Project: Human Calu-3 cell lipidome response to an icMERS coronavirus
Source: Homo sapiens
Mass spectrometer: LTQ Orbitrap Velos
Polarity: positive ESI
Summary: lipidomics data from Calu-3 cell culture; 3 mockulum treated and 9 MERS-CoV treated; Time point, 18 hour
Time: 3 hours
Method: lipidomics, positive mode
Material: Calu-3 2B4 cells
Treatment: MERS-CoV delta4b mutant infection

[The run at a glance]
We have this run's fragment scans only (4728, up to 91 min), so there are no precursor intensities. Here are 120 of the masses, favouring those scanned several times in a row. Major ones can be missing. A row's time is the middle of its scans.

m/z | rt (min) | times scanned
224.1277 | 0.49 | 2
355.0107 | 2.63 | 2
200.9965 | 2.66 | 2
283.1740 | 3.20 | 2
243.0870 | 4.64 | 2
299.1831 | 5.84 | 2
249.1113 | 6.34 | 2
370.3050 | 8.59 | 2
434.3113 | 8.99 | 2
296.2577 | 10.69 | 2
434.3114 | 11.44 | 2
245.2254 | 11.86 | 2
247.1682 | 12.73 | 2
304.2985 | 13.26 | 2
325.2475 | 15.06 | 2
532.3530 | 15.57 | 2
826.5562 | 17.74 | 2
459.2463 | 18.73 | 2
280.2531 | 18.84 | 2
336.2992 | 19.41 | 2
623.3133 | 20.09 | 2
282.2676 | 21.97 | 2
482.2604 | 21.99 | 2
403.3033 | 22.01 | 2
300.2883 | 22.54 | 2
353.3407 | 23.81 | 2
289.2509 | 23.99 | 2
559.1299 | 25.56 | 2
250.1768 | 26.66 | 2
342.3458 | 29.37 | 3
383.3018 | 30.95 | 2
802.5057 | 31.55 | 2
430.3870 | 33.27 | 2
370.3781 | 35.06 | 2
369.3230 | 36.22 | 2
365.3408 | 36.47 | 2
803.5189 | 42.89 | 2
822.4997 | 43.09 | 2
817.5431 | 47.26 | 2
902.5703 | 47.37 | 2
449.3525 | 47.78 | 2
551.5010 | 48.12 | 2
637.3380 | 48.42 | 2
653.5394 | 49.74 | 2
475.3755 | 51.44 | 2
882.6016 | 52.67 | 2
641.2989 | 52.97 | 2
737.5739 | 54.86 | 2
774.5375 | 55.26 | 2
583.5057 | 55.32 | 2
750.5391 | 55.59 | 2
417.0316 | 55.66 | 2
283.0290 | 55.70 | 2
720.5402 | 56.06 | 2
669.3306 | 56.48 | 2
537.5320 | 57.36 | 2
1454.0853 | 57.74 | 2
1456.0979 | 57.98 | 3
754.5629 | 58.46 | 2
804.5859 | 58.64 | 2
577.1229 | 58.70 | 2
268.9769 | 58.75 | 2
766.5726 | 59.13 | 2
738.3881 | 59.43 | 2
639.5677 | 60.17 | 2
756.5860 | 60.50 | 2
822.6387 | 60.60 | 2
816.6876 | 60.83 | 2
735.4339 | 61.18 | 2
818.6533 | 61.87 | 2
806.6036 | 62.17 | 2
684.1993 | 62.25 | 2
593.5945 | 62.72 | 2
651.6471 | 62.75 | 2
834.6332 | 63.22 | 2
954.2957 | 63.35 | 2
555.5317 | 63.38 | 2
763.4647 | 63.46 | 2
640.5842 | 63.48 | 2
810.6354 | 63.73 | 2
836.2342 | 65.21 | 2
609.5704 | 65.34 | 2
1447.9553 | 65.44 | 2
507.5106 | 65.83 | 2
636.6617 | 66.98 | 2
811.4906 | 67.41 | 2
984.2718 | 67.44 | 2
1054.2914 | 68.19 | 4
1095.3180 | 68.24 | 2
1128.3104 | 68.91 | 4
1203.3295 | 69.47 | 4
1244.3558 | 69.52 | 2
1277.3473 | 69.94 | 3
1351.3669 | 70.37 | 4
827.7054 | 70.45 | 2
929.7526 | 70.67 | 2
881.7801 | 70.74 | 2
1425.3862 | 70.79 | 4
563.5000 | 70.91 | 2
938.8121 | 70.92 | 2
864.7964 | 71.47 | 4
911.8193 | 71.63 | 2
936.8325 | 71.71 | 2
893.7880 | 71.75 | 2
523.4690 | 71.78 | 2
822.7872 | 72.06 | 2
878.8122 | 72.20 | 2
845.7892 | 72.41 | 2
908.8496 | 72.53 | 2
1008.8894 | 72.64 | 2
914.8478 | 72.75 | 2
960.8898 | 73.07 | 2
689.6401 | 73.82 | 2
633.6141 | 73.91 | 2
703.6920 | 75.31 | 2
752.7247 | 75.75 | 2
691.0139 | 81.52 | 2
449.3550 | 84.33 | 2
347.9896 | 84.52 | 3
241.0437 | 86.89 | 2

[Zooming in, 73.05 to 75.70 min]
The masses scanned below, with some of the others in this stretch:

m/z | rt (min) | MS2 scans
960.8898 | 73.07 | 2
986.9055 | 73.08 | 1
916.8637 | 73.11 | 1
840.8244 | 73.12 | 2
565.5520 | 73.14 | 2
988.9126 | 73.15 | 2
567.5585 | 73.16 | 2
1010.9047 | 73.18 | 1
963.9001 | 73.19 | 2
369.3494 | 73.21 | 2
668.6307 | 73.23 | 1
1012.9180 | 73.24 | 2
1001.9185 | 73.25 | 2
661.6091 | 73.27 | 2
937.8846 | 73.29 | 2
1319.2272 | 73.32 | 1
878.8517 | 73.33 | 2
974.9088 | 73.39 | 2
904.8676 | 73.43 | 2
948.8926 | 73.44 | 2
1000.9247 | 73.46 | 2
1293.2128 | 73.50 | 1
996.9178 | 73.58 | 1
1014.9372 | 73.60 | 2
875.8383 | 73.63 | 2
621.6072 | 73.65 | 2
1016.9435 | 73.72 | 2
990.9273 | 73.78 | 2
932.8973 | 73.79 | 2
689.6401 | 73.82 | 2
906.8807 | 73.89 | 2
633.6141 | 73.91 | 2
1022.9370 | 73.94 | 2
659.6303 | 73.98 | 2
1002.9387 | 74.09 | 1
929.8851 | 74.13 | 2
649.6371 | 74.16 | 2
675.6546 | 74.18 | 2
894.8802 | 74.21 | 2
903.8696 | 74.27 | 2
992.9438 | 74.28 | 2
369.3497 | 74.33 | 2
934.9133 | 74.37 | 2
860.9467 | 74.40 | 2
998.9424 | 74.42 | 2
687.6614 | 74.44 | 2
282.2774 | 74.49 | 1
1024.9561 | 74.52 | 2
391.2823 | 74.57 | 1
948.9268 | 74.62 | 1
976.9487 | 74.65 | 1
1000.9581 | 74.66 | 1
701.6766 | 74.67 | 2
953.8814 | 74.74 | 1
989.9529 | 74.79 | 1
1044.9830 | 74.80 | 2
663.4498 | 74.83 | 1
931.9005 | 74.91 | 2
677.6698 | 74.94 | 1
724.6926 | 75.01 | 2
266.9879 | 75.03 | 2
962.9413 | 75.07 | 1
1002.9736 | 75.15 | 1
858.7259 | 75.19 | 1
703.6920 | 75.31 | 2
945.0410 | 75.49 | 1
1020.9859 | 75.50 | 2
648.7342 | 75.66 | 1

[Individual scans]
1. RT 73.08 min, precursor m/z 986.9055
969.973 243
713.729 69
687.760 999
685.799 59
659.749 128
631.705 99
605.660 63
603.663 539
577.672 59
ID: Composition C63H120NO6+; not identified further. A better scan would help confirm this. Estimated probability 0.91.
Fragment ions:
  m/z 605.660 C42H85O+

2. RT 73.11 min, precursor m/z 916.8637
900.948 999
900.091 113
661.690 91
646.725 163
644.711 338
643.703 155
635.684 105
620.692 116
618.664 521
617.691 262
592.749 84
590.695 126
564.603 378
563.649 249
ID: Ion formula probably C59H114NO5+. A better scan would help confirm this.

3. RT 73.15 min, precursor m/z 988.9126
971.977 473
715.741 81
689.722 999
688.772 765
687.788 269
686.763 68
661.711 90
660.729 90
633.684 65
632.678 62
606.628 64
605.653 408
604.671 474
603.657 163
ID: Ion formula probably C63H120NO6+. The selected precursor is its M+2 isotope peak.

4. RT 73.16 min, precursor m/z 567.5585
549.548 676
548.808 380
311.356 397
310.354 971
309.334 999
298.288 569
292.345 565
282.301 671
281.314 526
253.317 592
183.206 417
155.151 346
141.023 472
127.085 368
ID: Ion formula probably C39H71N2+. A better scan would help confirm this.

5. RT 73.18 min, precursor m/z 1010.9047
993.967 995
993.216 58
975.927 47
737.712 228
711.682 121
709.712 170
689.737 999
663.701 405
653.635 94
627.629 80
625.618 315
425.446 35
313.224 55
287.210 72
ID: Ion formula probably C65H120NO6+.

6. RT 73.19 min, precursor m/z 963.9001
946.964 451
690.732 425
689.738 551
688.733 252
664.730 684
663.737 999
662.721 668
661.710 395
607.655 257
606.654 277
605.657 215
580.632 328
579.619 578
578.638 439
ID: Ion formula probably C60H119N2O6+. This ion alone may not settle the call. Estimated probability 0.60.
Fragment ions:
  m/z 579.619 C38H79N2O+
  m/z 605.657 C42H85O+
  m/z 606.654 C41H84NO+
  m/z 663.737 C46H95O+
  m/z 664.730 C45H94NO+
  m/z 688.733 C47H94NO+

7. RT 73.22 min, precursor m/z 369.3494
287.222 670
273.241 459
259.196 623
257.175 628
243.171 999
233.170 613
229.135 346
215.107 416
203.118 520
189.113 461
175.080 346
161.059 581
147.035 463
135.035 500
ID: Composition C27H45+; not identified further. A better scan would help confirm this. Some main peaks are unassigned, so the spectrum may be mixed.

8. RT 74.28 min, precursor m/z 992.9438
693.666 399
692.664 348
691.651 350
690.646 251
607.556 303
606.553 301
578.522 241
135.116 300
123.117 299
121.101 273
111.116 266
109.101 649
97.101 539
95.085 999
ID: Ion formula probably C63H124NO6+. The selected precursor is its M+2 isotope peak. Estimated probability 0.64.

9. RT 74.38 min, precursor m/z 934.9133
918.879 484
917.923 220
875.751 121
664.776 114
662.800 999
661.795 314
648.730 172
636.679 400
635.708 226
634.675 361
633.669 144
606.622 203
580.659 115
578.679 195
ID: Ion formula probably C60H120NO5+. A better scan would help confirm this.

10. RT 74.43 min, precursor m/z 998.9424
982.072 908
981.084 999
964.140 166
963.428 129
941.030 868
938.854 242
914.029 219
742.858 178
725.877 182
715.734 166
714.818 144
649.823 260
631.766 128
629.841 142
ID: Composition C65H124NO5+; not identified further. A better scan would help confirm this.

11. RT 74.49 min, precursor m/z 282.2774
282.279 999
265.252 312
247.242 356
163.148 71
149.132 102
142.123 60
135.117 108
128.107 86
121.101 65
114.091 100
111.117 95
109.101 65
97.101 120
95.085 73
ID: Tentatively the lipid FA 18:1 amide (C18H35NO, [M+H]+). Estimated probability 0.61.
Fragment ions:
  m/z 95.085 C7H11+
  m/z 97.101 C7H13+
  m/z 109.101 C8H13+
  m/z 111.117 C8H15+
  m/z 114.091 C6H12NO+
  m/z 121.101 C9H13+
  m/z 128.107 C7H14NO+
  m/z 135.117 C10H15+
  m/z 142.123 C8H16NO+
  m/z 149.132 C11H17+
  m/z 247.242 C18H31+
  m/z 265.252 C18H33O+
  m/z 282.279 C18H36NO+ (precursor)

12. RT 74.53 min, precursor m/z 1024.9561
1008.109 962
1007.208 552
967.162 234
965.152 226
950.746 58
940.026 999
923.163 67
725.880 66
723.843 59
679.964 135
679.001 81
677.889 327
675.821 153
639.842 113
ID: Ion formula probably C67H126NO5+. A better scan would help confirm this. Some main peaks are unassigned, so the spectrum may be mixed.

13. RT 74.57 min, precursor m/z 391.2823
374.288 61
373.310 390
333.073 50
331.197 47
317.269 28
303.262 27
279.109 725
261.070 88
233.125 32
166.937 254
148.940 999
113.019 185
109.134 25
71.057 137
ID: Ion formula probably C24H39O4+. A better scan would help confirm this. Some main peaks are unassigned, so the spectrum may be mixed.

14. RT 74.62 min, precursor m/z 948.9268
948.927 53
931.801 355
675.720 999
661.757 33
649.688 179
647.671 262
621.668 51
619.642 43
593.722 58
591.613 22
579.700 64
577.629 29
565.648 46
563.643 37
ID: Ion formula probably C61H122NO5+. A better scan would help confirm this.

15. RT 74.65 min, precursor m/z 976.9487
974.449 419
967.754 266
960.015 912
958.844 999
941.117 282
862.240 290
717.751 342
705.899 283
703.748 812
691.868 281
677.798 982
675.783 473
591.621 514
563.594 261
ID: Ion formula probably C63H124NO5+. The selected precursor is its M+2 isotope peak.

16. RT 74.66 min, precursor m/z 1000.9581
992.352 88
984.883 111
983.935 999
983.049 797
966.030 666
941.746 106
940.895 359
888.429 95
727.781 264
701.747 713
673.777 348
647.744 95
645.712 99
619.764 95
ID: Ion formula probably C65H126NO5+. A better scan would help confirm this.

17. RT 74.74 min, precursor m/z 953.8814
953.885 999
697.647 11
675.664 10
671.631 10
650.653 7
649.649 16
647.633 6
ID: Ion formula probably C61H118NaO5+. Estimated probability 0.50.
Fragment ions:
  m/z 649.649 C43H85O3+
  m/z 697.647 C45H86NaO3+
  m/z 953.885 C61H118NaO5+ (precursor)

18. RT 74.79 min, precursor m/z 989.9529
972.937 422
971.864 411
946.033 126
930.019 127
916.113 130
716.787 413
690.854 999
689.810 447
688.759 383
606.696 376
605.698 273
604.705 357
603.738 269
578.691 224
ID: Ion formula probably C63H125N2O5+. This ion alone may not settle the call.

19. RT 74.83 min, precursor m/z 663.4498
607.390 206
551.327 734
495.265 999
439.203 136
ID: Tentatively Tris(2,4-di-tert-butylphenyl)phosphate, CC(C)(C)c1ccc(OP(=O)(Oc2ccc(C(C)(C)C)cc2C(C)(C)C)Oc2ccc(C(C)(C)C)cc2C(C)(C)C)c(C(C)(C)C)c1 (C42H63O4P, [M+H]+). Estimated probability 0.54.
Possible structures for C42H63O4P [M+H]+ (probability):
  Tris(2,4-di-tert-butylphenyl)phosphate, CC(C)(C)c1ccc(OP(=O)(Oc2ccc(C(C)(C)C)cc2C(C)(C)C)Oc2ccc(C(C)(C)C)cc2C(C)(C)C)c(C(C)(C)C)c1 (0.54)
  tris(3,5-ditert-butylphenyl) phosphate, CC(C)(C)c1cc(OP(=O)(Oc2cc(C(C)(C)C)cc(C(C)(C)C)c2)Oc2cc(C(C)(C)C)cc(C(C)(C)C)c2)cc(C(C)(C)C)c1 (0.04)
  none of these (0.42)
Fragment ions:
  m/z 439.203 C26H32O4P+
  m/z 495.265 C30H40O4P+
  m/z 551.327 C34H48O4P+
  m/z 607.390 C38H56O4P+

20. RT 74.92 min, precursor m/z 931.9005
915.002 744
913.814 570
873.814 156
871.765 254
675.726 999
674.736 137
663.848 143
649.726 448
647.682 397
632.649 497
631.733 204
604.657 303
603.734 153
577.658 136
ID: Ion formula probably C61H119O5+. A better scan would help confirm this.

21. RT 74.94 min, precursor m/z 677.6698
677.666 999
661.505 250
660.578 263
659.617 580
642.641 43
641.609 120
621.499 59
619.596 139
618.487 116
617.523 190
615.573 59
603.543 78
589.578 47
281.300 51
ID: Reads as inorganic or metal-containing ion. Estimated probability 0.65.

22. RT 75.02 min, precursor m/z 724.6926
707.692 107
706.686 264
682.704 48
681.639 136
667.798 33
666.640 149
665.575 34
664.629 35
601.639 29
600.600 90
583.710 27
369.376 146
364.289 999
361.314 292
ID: Ion formula probably C49H90NO2+. Some main peaks are unassigned, so the spectrum may be mixed.

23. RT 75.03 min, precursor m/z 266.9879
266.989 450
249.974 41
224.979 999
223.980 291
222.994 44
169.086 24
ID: Reads as inorganic or metal-containing ion. Estimated probability 0.80.

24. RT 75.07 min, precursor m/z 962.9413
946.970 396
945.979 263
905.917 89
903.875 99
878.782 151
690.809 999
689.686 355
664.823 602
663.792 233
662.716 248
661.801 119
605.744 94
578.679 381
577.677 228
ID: Ion formula probably C62H124NO5+. A better scan would help confirm this.

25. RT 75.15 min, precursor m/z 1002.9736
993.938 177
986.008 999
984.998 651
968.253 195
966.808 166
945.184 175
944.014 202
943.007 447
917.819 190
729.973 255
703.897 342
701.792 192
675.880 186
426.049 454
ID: Ion formula probably C65H128NO5+. A better scan would help confirm this.

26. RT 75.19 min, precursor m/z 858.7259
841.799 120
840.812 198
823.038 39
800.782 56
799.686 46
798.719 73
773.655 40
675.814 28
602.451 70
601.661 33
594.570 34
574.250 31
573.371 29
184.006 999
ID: Ion formula probably C50H101NO7P+. A better scan would help confirm this.

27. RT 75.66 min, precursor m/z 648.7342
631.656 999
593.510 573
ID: Ion formula probably C45H94N+. A better scan would help confirm this.

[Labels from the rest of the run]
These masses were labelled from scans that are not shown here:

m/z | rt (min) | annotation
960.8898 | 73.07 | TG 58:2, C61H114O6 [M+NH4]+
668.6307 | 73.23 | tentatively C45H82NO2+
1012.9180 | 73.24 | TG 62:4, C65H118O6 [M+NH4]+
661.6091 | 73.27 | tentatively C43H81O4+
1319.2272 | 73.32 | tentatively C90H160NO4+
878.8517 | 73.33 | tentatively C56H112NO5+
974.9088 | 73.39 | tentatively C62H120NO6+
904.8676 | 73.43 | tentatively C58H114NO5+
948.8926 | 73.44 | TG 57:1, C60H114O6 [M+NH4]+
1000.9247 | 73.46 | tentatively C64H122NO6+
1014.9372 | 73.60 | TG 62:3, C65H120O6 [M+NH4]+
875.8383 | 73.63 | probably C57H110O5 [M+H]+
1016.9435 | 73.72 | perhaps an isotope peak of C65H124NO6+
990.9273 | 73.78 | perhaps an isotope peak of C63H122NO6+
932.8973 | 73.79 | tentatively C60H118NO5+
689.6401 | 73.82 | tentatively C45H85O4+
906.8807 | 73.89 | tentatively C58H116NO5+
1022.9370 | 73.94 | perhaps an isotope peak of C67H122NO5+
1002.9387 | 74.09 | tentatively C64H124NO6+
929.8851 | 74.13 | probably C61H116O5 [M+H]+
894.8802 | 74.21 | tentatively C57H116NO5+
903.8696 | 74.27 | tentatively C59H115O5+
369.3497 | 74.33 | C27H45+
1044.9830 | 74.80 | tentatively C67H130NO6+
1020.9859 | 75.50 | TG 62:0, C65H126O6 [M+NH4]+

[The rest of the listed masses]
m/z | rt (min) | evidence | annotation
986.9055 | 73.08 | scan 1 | probably C63H120NO6+
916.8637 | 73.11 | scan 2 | tentatively C59H114NO5+
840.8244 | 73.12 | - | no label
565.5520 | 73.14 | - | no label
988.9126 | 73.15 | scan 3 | perhaps an isotope peak of C63H120NO6+
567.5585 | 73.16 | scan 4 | tentatively C39H71N2+
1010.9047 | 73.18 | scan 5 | tentatively C65H120NO6+
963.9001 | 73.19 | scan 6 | tentatively C60H119N2O6+
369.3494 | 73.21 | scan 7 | probably C27H45+ (the spectrum may be mixed)
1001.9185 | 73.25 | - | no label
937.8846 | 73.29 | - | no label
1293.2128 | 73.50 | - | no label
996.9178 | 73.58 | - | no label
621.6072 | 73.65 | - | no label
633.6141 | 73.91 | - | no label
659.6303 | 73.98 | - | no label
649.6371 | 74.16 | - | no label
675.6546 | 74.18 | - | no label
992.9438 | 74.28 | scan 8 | perhaps an isotope peak of C63H124NO6+
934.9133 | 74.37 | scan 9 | tentatively C60H120NO5+
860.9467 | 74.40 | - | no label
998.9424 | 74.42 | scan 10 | probably C65H124NO5+
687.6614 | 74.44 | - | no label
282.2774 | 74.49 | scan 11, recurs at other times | tentatively FA 18:1 amide, C18H35NO [M+H]+, usually a lab contaminant (perhaps background, or a peak's tail)
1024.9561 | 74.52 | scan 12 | tentatively C67H126NO5+ (the spectrum may be mixed)
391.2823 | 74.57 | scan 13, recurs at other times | tentatively C24H39O4+ (the spectrum may be mixed) (perhaps background, or a peak's tail)
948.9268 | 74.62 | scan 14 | tentatively C61H122NO5+
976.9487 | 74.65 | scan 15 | perhaps an isotope peak of C63H124NO5+
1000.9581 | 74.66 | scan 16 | tentatively C65H126NO5+
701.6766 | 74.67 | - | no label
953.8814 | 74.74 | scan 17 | tentatively C61H118NaO5+
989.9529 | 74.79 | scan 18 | tentatively C63H125N2O5+
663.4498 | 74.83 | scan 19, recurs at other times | tentatively Tris(2,4-di-tert-butylphenyl)phosphate, C42H63O4P [M+H]+, usually a lab contaminant (perhaps background, or a peak's tail)
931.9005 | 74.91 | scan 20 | tentatively C61H119O5+
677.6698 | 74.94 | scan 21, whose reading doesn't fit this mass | no label
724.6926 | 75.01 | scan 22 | tentatively C49H90NO2+ (the spectrum may be mixed)
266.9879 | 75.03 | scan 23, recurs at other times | probably an inorganic or metal-containing ion (perhaps background, or a peak's tail)
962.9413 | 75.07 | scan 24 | tentatively C62H124NO5+
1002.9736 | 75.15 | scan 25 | tentatively C65H128NO5+
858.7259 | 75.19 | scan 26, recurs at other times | tentatively C50H101NO7P+ (perhaps background, or a peak's tail)
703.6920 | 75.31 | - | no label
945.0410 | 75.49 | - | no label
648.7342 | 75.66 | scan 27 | tentatively C45H94N+